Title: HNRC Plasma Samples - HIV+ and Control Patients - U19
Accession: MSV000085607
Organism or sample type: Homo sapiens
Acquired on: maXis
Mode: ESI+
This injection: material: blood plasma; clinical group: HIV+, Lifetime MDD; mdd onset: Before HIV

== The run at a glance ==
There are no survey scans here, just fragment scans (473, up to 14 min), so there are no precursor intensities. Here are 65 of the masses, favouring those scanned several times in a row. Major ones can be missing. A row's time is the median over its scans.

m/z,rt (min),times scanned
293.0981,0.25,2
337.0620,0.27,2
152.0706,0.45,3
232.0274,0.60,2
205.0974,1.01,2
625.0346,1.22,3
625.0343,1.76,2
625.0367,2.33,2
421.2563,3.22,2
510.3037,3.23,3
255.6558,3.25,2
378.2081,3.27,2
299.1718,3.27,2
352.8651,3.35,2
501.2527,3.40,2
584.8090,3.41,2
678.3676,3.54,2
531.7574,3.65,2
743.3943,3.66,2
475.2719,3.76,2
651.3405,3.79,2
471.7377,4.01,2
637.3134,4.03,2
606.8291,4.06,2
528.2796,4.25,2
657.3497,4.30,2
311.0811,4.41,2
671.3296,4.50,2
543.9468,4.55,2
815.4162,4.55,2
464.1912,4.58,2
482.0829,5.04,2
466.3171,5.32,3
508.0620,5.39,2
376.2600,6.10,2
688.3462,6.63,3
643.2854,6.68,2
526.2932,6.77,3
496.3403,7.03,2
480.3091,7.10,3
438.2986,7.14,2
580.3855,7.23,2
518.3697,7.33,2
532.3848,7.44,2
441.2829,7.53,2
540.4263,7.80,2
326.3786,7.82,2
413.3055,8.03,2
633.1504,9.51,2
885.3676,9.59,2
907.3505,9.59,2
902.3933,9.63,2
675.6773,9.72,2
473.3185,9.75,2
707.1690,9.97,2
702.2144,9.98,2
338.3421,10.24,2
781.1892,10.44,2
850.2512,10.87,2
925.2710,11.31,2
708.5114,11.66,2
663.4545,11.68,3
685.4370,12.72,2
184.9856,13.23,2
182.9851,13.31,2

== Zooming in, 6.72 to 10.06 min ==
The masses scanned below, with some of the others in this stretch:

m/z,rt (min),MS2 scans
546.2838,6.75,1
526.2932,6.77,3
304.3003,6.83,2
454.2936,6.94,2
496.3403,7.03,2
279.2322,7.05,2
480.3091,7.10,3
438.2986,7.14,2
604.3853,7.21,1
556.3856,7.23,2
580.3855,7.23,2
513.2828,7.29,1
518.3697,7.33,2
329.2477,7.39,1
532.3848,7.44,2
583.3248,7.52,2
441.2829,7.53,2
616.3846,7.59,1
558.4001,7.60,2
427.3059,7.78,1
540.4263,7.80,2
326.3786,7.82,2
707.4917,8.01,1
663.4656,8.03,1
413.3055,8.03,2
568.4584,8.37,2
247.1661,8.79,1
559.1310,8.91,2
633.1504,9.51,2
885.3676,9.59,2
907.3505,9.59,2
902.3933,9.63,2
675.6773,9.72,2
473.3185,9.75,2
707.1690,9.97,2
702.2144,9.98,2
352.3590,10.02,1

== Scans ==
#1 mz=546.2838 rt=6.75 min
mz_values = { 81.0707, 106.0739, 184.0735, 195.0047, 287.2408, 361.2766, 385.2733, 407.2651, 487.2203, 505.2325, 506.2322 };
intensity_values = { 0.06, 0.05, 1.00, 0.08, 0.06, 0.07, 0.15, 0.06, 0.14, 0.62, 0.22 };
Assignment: Ion C26H45NO9P+, likely [M+H]+ of C26H44NO9P; structure open. (p = 0.87). Class: Glycerophospholipids.
Peak formulas, by exact mass:
  385.2733 C25H37O3+
  195.0047 C5H8O6P+
  184.0735 C5H15NO4P+
  81.0707 C6H9+

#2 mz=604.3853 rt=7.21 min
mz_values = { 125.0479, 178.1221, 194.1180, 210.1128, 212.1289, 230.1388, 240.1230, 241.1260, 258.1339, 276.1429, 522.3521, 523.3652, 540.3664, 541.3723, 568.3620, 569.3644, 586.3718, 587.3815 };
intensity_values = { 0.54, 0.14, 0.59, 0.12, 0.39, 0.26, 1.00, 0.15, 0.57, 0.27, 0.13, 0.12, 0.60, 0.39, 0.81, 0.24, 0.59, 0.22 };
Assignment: Formula: undetermined. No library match.

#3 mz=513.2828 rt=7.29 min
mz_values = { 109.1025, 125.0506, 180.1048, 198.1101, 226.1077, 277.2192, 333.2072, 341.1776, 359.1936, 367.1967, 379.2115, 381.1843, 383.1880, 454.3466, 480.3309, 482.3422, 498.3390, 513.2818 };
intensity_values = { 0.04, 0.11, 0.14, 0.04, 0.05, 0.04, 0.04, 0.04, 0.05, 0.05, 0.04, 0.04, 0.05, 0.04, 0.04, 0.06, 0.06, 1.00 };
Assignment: Best ion formula, uncertain: C28H42NaO7+. This ion alone may not settle the call.

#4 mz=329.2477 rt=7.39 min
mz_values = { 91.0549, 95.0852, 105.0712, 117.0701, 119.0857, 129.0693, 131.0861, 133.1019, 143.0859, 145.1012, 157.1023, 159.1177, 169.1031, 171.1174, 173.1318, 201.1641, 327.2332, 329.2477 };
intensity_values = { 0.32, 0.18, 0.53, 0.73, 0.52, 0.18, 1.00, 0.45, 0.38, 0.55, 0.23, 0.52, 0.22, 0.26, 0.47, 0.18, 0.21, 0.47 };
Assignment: Probably FA 22:6, C22H32O2, as [M+H]+. (p = 0.74).
Peak formulas, by exact mass:
  329.2477 C22H33O2+ precursor
  201.1641 C15H21+ loss of C7H12O2
  173.1318 C13H17+ loss of C9H16O2
  171.1174 C13H15+ loss of C9H18O2
  159.1177 C12H15+ loss of C10H18O2
  157.1023 C12H13+ loss of C10H20O2
  145.1012 C11H13+ loss of C11H20O2
  143.0859 C11H11+ loss of C11H22O2
  133.1019 C10H13+ loss of C12H20O2
  131.0861 C10H11+ loss of C12H22O2
  129.0693 C10H9+
  119.0857 C9H11+
  117.0701 C9H9+
  95.0852 C7H11+
  91.0549 C7H7+

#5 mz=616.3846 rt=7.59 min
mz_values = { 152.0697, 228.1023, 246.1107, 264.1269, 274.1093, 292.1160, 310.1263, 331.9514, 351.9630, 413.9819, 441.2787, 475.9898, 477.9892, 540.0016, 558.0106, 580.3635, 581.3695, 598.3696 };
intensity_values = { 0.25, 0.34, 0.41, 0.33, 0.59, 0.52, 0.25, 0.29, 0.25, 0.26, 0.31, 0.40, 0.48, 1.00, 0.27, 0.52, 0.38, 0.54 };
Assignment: Best ion formula, uncertain: C35H54NO8+. Some main peaks are unassigned, so the spectrum may be mixed.

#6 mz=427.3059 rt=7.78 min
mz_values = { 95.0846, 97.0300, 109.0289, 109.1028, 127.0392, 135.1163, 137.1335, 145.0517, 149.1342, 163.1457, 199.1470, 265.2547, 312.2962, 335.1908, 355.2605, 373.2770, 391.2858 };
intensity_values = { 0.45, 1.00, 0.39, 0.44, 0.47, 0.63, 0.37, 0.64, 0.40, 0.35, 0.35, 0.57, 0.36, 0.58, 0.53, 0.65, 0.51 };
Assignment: Best ion formula, uncertain: C24H43O6+.

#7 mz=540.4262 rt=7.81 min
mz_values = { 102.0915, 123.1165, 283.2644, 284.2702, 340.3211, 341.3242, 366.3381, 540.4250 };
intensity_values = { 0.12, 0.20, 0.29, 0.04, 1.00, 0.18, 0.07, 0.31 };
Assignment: Ion C31H58NO6+, likely [M+H]+ of C31H57NO6; structure open. (p = 0.81). Class: Fatty Acyls.
Ranked candidates for C31H57NO6 [M+H]+:
  CCCCCCCCCCCCCCCC(=O)OCCN1C(C)(C)CC(OC(=O)CCC(=O)O)CC1(C)C (in silico): 0.23
  not listed: 0.77
Peak formulas, by exact mass:
  540.4250 C31H58NO6+ precursor
  366.3381 C23H44NO2+ loss of C8H14O4
  340.3211 C21H42NO2+
  283.2644 C18H35O2+
  123.1165 C9H15+
  102.0915 C5H12NO+

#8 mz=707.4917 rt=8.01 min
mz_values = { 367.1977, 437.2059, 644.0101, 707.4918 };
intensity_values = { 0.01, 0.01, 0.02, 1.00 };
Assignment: Best ion formula, uncertain: C35H72NaO12+. This ion alone may not settle the call.

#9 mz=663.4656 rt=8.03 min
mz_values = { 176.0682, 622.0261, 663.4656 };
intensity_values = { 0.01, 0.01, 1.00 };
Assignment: Best ion formula, uncertain: C33H68NaO11+. This ion alone may not settle the call.

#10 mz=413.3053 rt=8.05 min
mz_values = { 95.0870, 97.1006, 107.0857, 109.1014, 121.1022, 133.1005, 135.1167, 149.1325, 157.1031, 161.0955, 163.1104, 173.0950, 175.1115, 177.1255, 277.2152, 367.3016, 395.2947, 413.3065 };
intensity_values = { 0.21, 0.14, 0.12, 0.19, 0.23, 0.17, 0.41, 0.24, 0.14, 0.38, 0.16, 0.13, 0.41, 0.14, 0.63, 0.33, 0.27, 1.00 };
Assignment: Ion formula C27H41O3+; adduct and structure open. (p = 1.00). Class: Steroids and steroid derivatives.
Ranked candidates:
  CC(CCCC(C)C1CCC2C3C=CC4=CC(=O)CCC4(C)C3CCC12C)C(=O)O as [M+H]+ (in silico): 0.13
  3beta-hydroxycholest-5-en-7-one-26-oate, CC(CCCC(C)C1CCC2C3C(=O)C=C4CC(O)CCC4(C)C3CCC12C)C(=O)O as [M+H-H2O]+: 0.12
  not listed: 0.75
Peak formulas, by exact mass:
  413.3065 C27H41O3+ precursor
  395.2947 C27H39O2+ loss of H2O
  175.1115 C12H15O+
  161.0955 C11H13O+
  149.1325 C11H17+
  135.1167 C10H15+
  133.1005 C10H13+
  121.1022 C9H13+
  109.1014 C8H13+
  107.0857 C8H11+
  97.1006 C7H13+

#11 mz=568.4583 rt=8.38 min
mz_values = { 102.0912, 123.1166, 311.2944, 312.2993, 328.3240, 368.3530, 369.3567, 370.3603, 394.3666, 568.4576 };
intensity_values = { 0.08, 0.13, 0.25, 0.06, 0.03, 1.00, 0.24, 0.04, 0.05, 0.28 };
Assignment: Ion C33H62NO6+, likely [M+H]+ of C33H61NO6; structure open. (p = 0.85).
Ranked candidates for C33H61NO6 [M+H]+:
  CCCCCCCCCCCCCCCCCC(=O)OCCN1C(C)(C)CC(OC(=O)CCC(=O)O)CC1(C)C (in silico): 0.21
  not listed: 0.79
Peak formulas, by exact mass:
  568.4576 C33H62NO6+ precursor
  368.3530 C23H46NO2+
  311.2944 C20H39O2+
  123.1166 C9H15+
  102.0912 C5H12NO+

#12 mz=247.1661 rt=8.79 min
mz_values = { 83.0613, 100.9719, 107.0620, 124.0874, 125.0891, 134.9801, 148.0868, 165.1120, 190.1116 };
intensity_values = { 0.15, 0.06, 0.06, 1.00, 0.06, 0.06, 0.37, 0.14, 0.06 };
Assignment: Ion formula C12H19N6+; adduct and structure open. This scan alone may not settle the call. (p = 0.91).
Peak formulas, by exact mass:
  148.0868 C8H10N3+ loss of C4H9N3
  124.0874 C6H10N3+ loss of C6H9N3
  83.0613 C4H7N2+ loss of C8H12N4

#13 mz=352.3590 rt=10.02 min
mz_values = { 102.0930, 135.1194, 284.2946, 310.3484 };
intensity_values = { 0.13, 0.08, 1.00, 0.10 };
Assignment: Ion formula C23H46NO+; adduct and structure open. This scan alone may not settle the call. (p = 0.92).
Peak formulas, by exact mass:
  284.2946 C18H38NO+ loss of C5H8

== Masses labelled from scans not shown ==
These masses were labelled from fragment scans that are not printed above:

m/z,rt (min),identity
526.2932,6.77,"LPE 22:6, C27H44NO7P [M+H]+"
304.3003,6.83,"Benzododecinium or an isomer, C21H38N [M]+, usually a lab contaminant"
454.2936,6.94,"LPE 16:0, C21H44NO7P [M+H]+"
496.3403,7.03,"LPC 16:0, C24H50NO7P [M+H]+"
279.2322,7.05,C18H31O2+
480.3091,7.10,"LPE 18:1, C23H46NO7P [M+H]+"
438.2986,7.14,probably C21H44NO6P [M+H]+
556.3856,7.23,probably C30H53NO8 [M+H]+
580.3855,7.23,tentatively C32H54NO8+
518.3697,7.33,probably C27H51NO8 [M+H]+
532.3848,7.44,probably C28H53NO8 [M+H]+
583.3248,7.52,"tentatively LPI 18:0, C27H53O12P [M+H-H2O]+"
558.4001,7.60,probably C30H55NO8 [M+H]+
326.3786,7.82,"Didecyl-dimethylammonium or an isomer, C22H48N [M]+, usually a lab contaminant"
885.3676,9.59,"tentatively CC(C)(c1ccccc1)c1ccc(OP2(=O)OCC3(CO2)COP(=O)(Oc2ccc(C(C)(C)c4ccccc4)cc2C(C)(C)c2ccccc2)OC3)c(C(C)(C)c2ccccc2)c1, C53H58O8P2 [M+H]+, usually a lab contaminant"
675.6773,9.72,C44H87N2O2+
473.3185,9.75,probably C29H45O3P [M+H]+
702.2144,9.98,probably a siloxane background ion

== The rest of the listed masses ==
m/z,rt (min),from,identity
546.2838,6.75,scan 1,probably C26H44NO9P [M+H]+
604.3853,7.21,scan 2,not assigned
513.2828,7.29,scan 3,tentatively C28H42NaO7+
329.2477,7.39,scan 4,"likely FA 22:6, C22H32O2 [M+H]+"
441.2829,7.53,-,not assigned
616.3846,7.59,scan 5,tentatively C35H54NO8+ (the spectrum may be mixed)
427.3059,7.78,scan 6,tentatively C24H43O6+
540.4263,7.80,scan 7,probably C31H57NO6 [M+H]+
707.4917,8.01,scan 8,tentatively C35H72NaO12+
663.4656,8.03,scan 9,tentatively C33H68NaO11+
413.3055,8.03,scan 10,C27H41O3+
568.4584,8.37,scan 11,probably C33H61NO6 [M+H]+
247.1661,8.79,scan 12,probably C12H19N6+
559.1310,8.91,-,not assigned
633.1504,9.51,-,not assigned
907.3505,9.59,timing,"probably [M+Na]+ of the molecule that gives 885.3676 (C53H58O8P2), usually a lab contaminant"
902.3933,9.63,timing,"probably [M+NH4]+ of the molecule that gives 885.3676 (C53H58O8P2), usually a lab contaminant"
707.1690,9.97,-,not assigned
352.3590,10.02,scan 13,probably C23H46NO+

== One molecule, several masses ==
- At 9.59 min, 3 masses probably come from one molecule, tentatively CC(C)(c1ccccc1)c1ccc(OP2(=O)OCC3(CO2)COP(=O)(Oc2ccc(C(C)(C)c4ccccc4)cc2C(C)(C)c2ccccc2)OC3)c(C(C)(C)c2ccccc2)c1 (C53H58O8P2), usually a lab contaminant: 885.3676 [M+H]+, 907.3505 [M+Na]+ and 902.3933 [M+NH4]+.